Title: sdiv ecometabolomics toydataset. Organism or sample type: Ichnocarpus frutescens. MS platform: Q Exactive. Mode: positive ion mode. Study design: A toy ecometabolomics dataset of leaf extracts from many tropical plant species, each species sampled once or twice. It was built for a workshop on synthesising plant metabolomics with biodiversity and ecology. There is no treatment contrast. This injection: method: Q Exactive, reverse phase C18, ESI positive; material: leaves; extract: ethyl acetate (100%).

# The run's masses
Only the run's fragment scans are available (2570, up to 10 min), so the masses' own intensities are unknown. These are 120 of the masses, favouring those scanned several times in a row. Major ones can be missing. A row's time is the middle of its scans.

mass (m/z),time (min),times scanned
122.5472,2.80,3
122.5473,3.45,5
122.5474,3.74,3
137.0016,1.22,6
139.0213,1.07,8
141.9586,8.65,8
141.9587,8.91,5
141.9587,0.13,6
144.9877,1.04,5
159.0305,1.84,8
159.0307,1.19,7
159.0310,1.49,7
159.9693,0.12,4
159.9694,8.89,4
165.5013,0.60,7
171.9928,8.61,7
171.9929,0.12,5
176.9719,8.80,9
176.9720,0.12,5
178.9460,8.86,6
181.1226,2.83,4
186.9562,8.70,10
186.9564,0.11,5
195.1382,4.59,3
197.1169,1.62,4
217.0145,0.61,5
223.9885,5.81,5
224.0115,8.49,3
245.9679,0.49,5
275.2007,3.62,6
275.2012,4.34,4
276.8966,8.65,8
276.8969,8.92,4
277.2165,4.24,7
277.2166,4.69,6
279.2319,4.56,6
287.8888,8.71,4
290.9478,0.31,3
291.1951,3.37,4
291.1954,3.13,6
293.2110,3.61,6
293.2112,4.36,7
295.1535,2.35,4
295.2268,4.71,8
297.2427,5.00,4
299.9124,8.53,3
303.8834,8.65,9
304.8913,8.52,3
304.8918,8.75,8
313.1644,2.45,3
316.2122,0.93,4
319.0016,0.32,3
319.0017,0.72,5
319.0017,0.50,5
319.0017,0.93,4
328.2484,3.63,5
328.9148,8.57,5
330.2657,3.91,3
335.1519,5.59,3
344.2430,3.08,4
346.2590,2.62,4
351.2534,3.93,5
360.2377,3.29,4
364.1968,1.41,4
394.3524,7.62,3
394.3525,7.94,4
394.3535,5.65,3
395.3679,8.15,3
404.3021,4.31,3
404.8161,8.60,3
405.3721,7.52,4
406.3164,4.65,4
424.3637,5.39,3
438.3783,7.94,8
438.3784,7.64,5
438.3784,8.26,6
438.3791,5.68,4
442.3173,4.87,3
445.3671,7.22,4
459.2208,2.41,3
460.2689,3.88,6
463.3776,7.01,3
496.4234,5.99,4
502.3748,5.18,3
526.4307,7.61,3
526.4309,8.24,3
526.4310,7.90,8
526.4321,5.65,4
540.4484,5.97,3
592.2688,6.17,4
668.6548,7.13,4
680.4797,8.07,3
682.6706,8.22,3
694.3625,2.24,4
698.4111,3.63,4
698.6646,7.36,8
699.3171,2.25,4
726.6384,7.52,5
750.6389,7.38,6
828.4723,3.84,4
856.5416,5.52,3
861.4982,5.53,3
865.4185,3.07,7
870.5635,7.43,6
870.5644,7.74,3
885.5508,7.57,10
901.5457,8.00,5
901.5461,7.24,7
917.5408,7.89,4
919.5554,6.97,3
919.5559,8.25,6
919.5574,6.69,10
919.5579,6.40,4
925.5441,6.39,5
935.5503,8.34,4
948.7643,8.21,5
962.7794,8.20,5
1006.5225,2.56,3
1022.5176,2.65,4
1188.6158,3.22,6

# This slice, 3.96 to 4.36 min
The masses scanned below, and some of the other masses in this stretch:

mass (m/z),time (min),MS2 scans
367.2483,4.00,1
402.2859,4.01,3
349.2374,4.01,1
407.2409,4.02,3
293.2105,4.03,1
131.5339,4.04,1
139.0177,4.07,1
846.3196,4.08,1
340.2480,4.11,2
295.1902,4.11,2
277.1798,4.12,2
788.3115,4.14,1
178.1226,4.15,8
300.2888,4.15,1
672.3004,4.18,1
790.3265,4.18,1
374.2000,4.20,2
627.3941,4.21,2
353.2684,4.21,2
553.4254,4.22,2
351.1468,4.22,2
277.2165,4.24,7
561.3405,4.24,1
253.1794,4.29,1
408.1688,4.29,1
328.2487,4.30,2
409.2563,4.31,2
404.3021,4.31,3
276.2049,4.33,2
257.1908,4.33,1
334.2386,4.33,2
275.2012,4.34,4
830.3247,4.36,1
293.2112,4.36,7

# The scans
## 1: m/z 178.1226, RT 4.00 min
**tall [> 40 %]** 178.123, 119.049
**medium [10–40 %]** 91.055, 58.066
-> The ion is C11H16NO+. Estimated probability 1.00.
Annotated peaks:
  178.123 C11H16NO+ (precursor)
  119.049 C8H7O+
  91.055 C7H7+
  58.066 C3H8N+
Chance of each structure for C11H16NO [M]+:
  34% (3-formylphenyl)methyl-trimethylazanium, C[N+](C)(C)Cc1cccc(C=O)c1
  27% (2-formylphenyl)methyl-trimethylazanium, C[N+](C)(C)Cc1ccccc1C=O
  16% trimethyl(phenacyl)azanium, C[N+](C)(C)CC(=O)c1ccccc1
  4% (4-formylphenyl)methyl-trimethylazanium, C[N+](C)(C)Cc1ccc(C=O)cc1
  19% none of these

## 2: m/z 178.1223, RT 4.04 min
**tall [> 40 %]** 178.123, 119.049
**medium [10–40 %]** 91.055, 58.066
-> The ion is C11H16NO+. Estimated probability 1.00.
Annotated peaks:
  178.123 C11H16NO+ (precursor)
  119.049 C8H7O+
  91.055 C7H7+
  58.066 C3H8N+
Chance of each structure for C11H16NO [M]+:
  34% (3-formylphenyl)methyl-trimethylazanium, C[N+](C)(C)Cc1cccc(C=O)c1
  27% (2-formylphenyl)methyl-trimethylazanium, C[N+](C)(C)Cc1ccccc1C=O
  16% trimethyl(phenacyl)azanium, C[N+](C)(C)CC(=O)c1ccccc1
  4% (4-formylphenyl)methyl-trimethylazanium, C[N+](C)(C)Cc1ccc(C=O)cc1
  19% none of these

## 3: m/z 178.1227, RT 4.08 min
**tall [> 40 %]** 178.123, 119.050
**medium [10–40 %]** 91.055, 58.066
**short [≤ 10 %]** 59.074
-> The ion is C11H16NO+. Estimated probability 1.00.
Annotated peaks:
  178.123 C11H16NO+ (precursor)
  119.050 C8H7O+
  91.055 C7H7+
  58.066 C3H8N+
Chance of each structure for C11H16NO [M]+:
  34% (3-formylphenyl)methyl-trimethylazanium, C[N+](C)(C)Cc1cccc(C=O)c1
  27% (2-formylphenyl)methyl-trimethylazanium, C[N+](C)(C)Cc1ccccc1C=O
  16% trimethyl(phenacyl)azanium, C[N+](C)(C)CC(=O)c1ccccc1
  4% (4-formylphenyl)methyl-trimethylazanium, C[N+](C)(C)Cc1ccc(C=O)cc1
  19% none of these

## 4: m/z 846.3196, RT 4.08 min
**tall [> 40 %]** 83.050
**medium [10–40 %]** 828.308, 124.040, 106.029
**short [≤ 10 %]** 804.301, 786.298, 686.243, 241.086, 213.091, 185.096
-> Ion formula probably C41H52NO18+. Estimated probability 0.77.
Annotated peaks:
  828.308 C41H50NO17+
  786.298 C39H48NO16+
  241.086 C15H13O3+
  213.091 C14H13O2+
  185.096 C13H13O+
  124.040 C6H6NO2+
  106.029 C6H4NO+
  83.050 C5H7O+

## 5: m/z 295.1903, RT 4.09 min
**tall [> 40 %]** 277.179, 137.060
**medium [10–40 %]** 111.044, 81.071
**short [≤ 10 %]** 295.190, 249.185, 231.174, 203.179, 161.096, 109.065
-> The ion is C17H27O4+. Estimated probability 0.99.
Annotated peaks:
  295.190 C17H27O4+ (precursor)
  277.179 C17H25O3+
  249.185 C16H25O2+
  231.174 C16H23O+
  203.179 C15H23+
  161.096 C11H13O+
  137.060 C8H9O2+
  111.044 C6H7O2+
  109.065 C7H9O+
  81.071 C6H9+

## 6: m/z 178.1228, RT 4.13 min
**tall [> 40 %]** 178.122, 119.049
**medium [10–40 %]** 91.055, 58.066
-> The ion is C11H16NO+. Estimated probability 1.00.
Annotated peaks:
  178.122 C11H16NO+ (precursor)
  119.049 C8H7O+
  91.055 C7H7+
  58.066 C3H8N+
Chance of each structure for C11H16NO [M]+:
  34% (3-formylphenyl)methyl-trimethylazanium, C[N+](C)(C)Cc1cccc(C=O)c1
  27% (2-formylphenyl)methyl-trimethylazanium, C[N+](C)(C)Cc1ccccc1C=O
  16% trimethyl(phenacyl)azanium, C[N+](C)(C)CC(=O)c1ccccc1
  4% (4-formylphenyl)methyl-trimethylazanium, C[N+](C)(C)Cc1ccc(C=O)cc1
  19% none of these

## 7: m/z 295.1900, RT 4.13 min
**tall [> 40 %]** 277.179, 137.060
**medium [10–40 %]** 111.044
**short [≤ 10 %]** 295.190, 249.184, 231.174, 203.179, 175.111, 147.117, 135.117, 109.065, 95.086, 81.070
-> The ion is C17H27O4+. Estimated probability 0.99.
Annotated peaks:
  295.190 C17H27O4+ (precursor)
  277.179 C17H25O3+
  249.184 C16H25O2+
  231.174 C16H23O+
  203.179 C15H23+
  175.111 C12H15O+
  147.117 C11H15+
  137.060 C8H9O2+
  135.117 C10H15+
  111.044 C6H7O2+
  109.065 C7H9O+
  95.086 C7H11+
  81.070 C6H9+

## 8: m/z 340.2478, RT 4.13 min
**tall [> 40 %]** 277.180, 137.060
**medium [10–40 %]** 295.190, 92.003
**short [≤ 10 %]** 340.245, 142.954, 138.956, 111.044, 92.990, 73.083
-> Ion formula probably C19H34NO4+. Estimated probability 0.50.
Annotated peaks:
  295.190 C17H27O4+
  277.180 C17H25O3+
  137.060 C8H9O2+
  111.044 C6H7O2+

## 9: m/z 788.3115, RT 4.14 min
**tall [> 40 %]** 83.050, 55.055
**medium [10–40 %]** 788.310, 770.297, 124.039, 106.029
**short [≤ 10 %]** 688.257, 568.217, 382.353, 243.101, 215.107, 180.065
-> Ion formula probably C39H50NO16+. Estimated probability 0.80.
Annotated peaks:
  788.310 C39H50NO16+ (precursor)
  688.257 C34H42NO14+
  568.217 C30H34NO10+
  243.101 C15H15O3+
  215.107 C14H15O2+
  180.065 C9H10NO3+
  83.050 C5H7O+
  55.055 C4H7+

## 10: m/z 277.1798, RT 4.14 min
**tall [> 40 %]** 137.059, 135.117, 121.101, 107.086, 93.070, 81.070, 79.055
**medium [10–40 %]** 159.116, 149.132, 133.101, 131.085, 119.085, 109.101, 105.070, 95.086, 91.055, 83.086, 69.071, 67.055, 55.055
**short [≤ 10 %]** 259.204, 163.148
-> Ion formula probably C17H25O3+. Estimated probability 0.79.
Annotated peaks:
  163.148 C12H19+
  159.116 C12H15+
  149.132 C11H17+
  137.059 C8H9O2+
  135.117 C10H15+
  133.101 C10H13+
  131.085 C10H11+
  121.101 C9H13+
  119.085 C9H11+
  109.101 C8H13+
  107.086 C8H11+
  105.070 C8H9+
  95.086 C7H11+
  93.070 C7H9+
  91.055 C7H7+
  83.086 C6H11+
  81.070 C6H9+
  79.055 C6H7+
  69.071 C5H9+
  67.055 C5H7+
  55.055 C4H7+

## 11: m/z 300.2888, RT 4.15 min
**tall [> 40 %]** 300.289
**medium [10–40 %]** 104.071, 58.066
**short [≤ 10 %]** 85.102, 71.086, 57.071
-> The ion is C18H38NO2+. Estimated probability 1.00.
Annotated peaks:
  300.289 C18H38NO2+ (precursor)
  104.071 C4H10NO2+
  85.102 C6H13+
  71.086 C5H11+
  58.066 C3H8N+
  57.071 C4H9+
Chance of each structure:
  6% laurcetium, CCCCCCCCCCCC[N+](C)(C)CC(=O)OCC as [M]+
  4% carboxymethyl-dimethyl-tetradecylazanium, CCCCCCCCCCCCCC[N+](C)(C)CC(=O)O as [M+H]+
  90% none of these

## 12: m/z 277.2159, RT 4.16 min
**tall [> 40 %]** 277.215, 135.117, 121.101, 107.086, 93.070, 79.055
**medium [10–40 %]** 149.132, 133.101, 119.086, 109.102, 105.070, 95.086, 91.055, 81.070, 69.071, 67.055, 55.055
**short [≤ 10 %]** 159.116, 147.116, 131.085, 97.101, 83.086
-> The ion is C18H29O2+. Estimated probability 1.00.
Annotated peaks:
  277.215 C18H29O2+ (precursor)
  149.132 C11H17+
  147.116 C11H15+
  135.117 C10H15+
  133.101 C10H13+
  131.085 C10H11+
  121.101 C9H13+
  119.086 C9H11+
  109.102 C8H13+
  107.086 C8H11+
  105.070 C8H9+
  97.101 C7H13+
  95.086 C7H11+
  93.070 C7H9+
  91.055 C7H7+
  83.086 C6H11+
  81.070 C6H9+
  79.055 C6H7+
  69.071 C5H9+
  67.055 C5H7+
  55.055 C4H7+

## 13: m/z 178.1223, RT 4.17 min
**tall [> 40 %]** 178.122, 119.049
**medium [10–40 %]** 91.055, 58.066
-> The ion is C11H16NO+. Estimated probability 1.00. Likely class: Benzene and substituted derivatives.
Annotated peaks:
  178.122 C11H16NO+ (precursor)
  119.049 C8H7O+
  91.055 C7H7+
  58.066 C3H8N+
Chance of each structure for C11H16NO [M]+:
  34% (3-formylphenyl)methyl-trimethylazanium, C[N+](C)(C)Cc1cccc(C=O)c1
  27% (2-formylphenyl)methyl-trimethylazanium, C[N+](C)(C)Cc1ccccc1C=O
  16% trimethyl(phenacyl)azanium, C[N+](C)(C)CC(=O)c1ccccc1
  4% (4-formylphenyl)methyl-trimethylazanium, C[N+](C)(C)Cc1ccc(C=O)cc1
  19% none of these

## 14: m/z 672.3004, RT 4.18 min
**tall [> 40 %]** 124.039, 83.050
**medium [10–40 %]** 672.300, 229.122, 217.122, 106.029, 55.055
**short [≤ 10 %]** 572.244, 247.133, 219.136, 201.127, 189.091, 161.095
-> Ion formula probably C33H47NNaO12+. This ion alone may not settle the call. Estimated probability 0.90.
Annotated peaks:
  672.300 C33H47NNaO12+ (precursor)
  572.244 C28H39NNaO10+
  229.122 C15H17O2+
  219.136 C12H20NaO2+
  201.127 C14H17O+
  189.091 C12H13O2+
  124.039 C6H6NO2+
  106.029 C6H4NO+
  83.050 C5H7O+
  55.055 C4H7+

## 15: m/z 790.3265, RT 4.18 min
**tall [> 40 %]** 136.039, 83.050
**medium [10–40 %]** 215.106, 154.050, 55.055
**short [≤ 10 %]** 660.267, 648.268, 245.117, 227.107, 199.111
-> Likely formula C39H51NO16 ([M+H]+, ion C39H52NO16+). Estimated probability 0.73.
Annotated peaks:
  660.267 C33H42NO13+
  648.268 C32H42NO13+
  245.117 C15H17O3+
  227.107 C15H15O2+
  215.106 C14H15O2+
  199.111 C14H15O+
  154.050 C7H8NO3+
  136.039 C7H6NO2+
  83.050 C5H7O+
  55.055 C4H7+
Chance of each structure for C39H51NO16 [M+H]+:
  22% CC=C(C)C(=O)OC1C(OC(C)=O)C2C(OC(C)=O)C3(OC2(C)C)C(C)C(OC(C)=O)C(OC(=O)c2ccc(=O)n(C)c2)C(OC(C)=O)C13COC(=O)C(C)C
  78% none of these

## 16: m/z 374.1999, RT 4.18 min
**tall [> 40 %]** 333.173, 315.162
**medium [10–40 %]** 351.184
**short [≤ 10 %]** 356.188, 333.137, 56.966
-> Ranked ion formulas (unconfirmed): C18H32NO5S+ 0.56; C21H29ClN3O+ 0.25. If right, neutral C18H31NO5S, [M+H]+. Under C18H32NO5S+: fragments: 356.188 C18H30NO4S+, 333.173 C16H29O5S+, 315.162 C16H27O4S+. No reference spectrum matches.

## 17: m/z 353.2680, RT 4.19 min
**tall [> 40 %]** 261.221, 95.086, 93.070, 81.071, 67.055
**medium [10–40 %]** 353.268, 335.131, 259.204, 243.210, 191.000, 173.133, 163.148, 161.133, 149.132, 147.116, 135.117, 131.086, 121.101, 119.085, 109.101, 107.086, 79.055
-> The ion is C21H37O4+. Estimated probability 1.00.
Annotated peaks:
  353.268 C21H37O4+ (precursor)
  261.221 C18H29O+
  243.210 C18H27+
  173.133 C13H17+
  163.148 C12H19+
  161.133 C12H17+
  149.132 C11H17+
  147.116 C11H15+
  135.117 C10H15+
  131.086 C10H11+
  121.101 C9H13+
  119.085 C9H11+
  109.101 C8H13+
  107.086 C8H11+
  95.086 C7H11+
  93.070 C7H9+
  81.071 C6H9+
  79.055 C6H7+
  67.055 C5H7+

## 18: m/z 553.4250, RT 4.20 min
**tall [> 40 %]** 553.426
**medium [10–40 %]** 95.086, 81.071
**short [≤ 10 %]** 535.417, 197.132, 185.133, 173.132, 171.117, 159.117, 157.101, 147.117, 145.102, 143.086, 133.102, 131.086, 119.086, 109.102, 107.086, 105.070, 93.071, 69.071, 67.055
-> Ion formula probably C36H57O4+. Estimated probability 0.52.
Annotated peaks:
  553.426 C36H57O4+ (precursor)
  535.417 C36H55O3+
  197.132 C15H17+
  185.133 C14H17+
  173.132 C13H17+
  171.117 C13H15+
  159.117 C12H15+
  157.101 C12H13+
  147.117 C11H15+
  145.102 C11H13+
  143.086 C11H11+
  133.102 C10H13+
  131.086 C10H11+
  119.086 C9H11+
  109.102 C8H13+
  107.086 C8H11+
  105.070 C8H9+
  95.086 C7H11+
  93.071 C7H9+
  81.071 C6H9+
  69.071 C5H9+
  67.055 C5H7+

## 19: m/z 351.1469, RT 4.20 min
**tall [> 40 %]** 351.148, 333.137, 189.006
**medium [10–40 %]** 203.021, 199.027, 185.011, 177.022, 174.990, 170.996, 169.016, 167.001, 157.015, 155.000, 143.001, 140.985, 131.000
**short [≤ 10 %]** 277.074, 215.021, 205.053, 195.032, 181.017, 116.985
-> Mass differences fit H2O to 333.137. Ranked ion formulas (unconfirmed): C17H24N2O4P+ 0.75; C18H24ClN2O3+ 0.15. If right, neutral C17H23N2O4P, [M+H]+. Under C17H24N2O4P+: assigned product ions: 333.137 C17H22N2O3P+, 277.074 C13H14N2O3P+, 215.021 C7H8N2O4P+, 203.021 C6H8N2O4P+, 199.027 C7H8N2O3P+, 189.006 C5H6N2O4P+, 185.011 C6H6N2O3P+, 174.990 C4H4N2O4P+, 170.996 C5H4N2O3P+. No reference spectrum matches.

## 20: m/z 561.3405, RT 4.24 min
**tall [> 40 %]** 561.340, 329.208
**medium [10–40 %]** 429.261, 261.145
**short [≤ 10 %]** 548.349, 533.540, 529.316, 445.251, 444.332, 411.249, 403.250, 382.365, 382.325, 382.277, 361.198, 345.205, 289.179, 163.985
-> Ion formula probably C30H50NaO8+. A better scan would help confirm this. Estimated probability 0.81.
Annotated peaks:
  561.340 C30H50NaO8+ (precursor)
  529.316 C29H46NaO7+
  429.261 C24H38NaO5+
  411.249 C24H36NaO4+
  403.250 C24H35O5+
  382.325 C27H42O+•
  361.198 C19H30NaO5+
  329.208 C19H30NaO3+
  261.145 C14H22NaO3+

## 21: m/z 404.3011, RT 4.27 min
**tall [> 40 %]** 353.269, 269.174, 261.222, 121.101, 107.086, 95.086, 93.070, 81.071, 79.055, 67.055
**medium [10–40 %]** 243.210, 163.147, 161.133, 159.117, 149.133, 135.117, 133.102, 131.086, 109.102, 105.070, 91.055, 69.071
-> Likely formula C21H38O6 ([M+NH4]+, ion C21H42NO6+). Estimated probability 0.98.
Annotated peaks:
  261.222 C18H29O+
  243.210 C18H27+
  161.133 C12H17+
  159.117 C12H15+
  149.133 C11H17+
  135.117 C10H15+
  133.102 C10H13+
  131.086 C10H11+
  121.101 C9H13+
  109.102 C8H13+
  107.086 C8H11+
  105.070 C8H9+
  95.086 C7H11+
  93.070 C7H9+
  91.055 C7H7+
  81.071 C6H9+
  79.055 C6H7+
  69.071 C5H9+
  67.055 C5H7+

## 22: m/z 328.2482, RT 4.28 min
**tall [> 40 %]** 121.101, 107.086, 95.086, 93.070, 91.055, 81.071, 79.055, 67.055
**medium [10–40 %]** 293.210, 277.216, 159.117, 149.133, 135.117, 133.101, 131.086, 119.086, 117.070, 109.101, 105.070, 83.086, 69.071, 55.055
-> Likely formula C18H30O4 ([M+NH4]+, ion C18H34NO4+). Estimated probability 0.94.
Annotated peaks:
  293.210 C18H29O3+
  159.117 C12H15+
  149.133 C11H17+
  135.117 C10H15+
  133.101 C10H13+
  131.086 C10H11+
  121.101 C9H13+
  119.086 C9H11+
  117.070 C9H9+
  109.101 C8H13+
  107.086 C8H11+
  105.070 C8H9+
  95.086 C7H11+
  93.070 C7H9+
  91.055 C7H7+
  83.086 C6H11+
  81.071 C6H9+
  79.055 C6H7+
  69.071 C5H9+
  67.055 C5H7+
  55.055 C4H7+

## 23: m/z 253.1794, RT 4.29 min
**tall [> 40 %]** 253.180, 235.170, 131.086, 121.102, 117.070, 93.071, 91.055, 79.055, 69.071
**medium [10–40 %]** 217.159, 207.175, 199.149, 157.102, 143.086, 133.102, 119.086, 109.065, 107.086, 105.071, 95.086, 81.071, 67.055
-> The ion is C15H25O3+. Estimated probability 1.00.
Annotated peaks:
  253.180 C15H25O3+ (precursor)
  235.170 C15H23O2+
  217.159 C15H21O+
  207.175 C14H23O+
  199.149 C15H19+
  157.102 C12H13+
  133.102 C10H13+
  131.086 C10H11+
  121.102 C9H13+
  119.086 C9H11+
  117.070 C9H9+
  109.065 C7H9O+
  107.086 C8H11+
  105.071 C8H9+
  95.086 C7H11+
  93.071 C7H9+
  91.055 C7H7+
  81.071 C6H9+
  79.055 C6H7+
  69.071 C5H9+
  67.055 C5H7+

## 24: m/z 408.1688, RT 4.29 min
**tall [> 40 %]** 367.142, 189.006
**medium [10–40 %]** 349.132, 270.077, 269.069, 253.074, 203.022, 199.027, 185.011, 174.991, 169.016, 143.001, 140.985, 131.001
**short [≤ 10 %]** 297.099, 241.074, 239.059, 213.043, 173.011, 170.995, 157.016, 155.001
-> Ranked ion formulas (unconfirmed): C17H30NO8S+ 0.24. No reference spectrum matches.

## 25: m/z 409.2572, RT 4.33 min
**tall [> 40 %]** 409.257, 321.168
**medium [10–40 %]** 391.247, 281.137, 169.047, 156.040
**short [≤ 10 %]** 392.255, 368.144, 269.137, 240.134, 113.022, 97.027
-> Comes out with scan 21, and the two masses fit one molecule, C21H38O6, as [M+NH4]+ there and [M+Na]+ here. That would make the ion C21H38NaO6+.
Annotated peaks:
  409.257 C21H38NaO6+ (precursor)
  391.247 C21H36NaO5+
  321.168 C16H26NaO5+
  281.137 C13H22NaO5+
  269.137 C12H22NaO5+
  169.047 C6H10NaO4+
  113.022 C3H6NaO3+
  97.027 C3H6NaO2+

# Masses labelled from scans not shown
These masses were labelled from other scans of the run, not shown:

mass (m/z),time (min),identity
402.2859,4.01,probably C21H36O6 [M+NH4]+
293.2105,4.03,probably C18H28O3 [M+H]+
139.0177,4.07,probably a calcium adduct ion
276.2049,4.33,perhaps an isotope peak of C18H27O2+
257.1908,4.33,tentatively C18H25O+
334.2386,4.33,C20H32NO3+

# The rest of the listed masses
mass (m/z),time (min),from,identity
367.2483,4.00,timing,probably [M+H-H2O]+ of the molecule that gives 402.2859 (C21H36O6)
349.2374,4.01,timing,probably [M+H-2H2O]+ of the molecule that gives 402.2859 (C21H36O6)
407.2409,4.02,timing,probably [M+Na]+ of the molecule that gives 402.2859 (C21H36O6)
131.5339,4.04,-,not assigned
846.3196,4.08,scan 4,tentatively C41H52NO18+
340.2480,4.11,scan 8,tentatively C19H34NO4+
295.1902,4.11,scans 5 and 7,C17H27O4+
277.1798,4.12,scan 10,tentatively C17H25O3+
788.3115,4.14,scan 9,tentatively C39H50NO16+
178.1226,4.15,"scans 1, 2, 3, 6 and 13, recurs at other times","C11H16NO+ (perhaps background, or a peak's tail)"
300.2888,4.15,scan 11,C18H38NO2+
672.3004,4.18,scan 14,tentatively C33H47NNaO12+
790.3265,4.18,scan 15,probably C39H51NO16 [M+H]+
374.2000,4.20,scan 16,not assigned
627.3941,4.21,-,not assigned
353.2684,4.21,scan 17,C21H37O4+
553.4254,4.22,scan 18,tentatively C36H57O4+
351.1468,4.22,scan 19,not assigned
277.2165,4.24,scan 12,C18H29O2+
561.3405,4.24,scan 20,tentatively C30H50NaO8+
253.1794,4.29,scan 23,C15H25O3+
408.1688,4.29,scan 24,not assigned
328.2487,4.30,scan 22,probably C18H30O4 [M+NH4]+
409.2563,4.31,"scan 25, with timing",probably [M+Na]+ of the molecule that gives 404.3021 (C21H38O6)
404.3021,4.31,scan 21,probably C21H38O6 [M+NH4]+
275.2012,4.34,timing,probably [M+H-2H2O]+ of the molecule that gives 328.2487 (C18H30O4)
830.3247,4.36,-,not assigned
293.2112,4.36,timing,probably [M+H-H2O]+ of the molecule that gives 328.2487 (C18H30O4)

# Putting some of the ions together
- At 4.01 min, 4 masses probably come from one molecule, C21H36O6: 402.2859 [M+NH4]+, 407.2409 [M+Na]+, 367.2483 [M+H-H2O]+ and 349.2374 [M+H-2H2O]+.
- At 4.30 min, 3 masses probably come from one molecule, C18H30O4: 328.2487 [M+NH4]+, 293.2112 [M+H-H2O]+ and 275.2012 [M+H-2H2O]+.
- At 4.31 min, 2 masses probably come from one molecule, C21H38O6: 404.3021 [M+NH4]+ and 409.2563 [M+Na]+.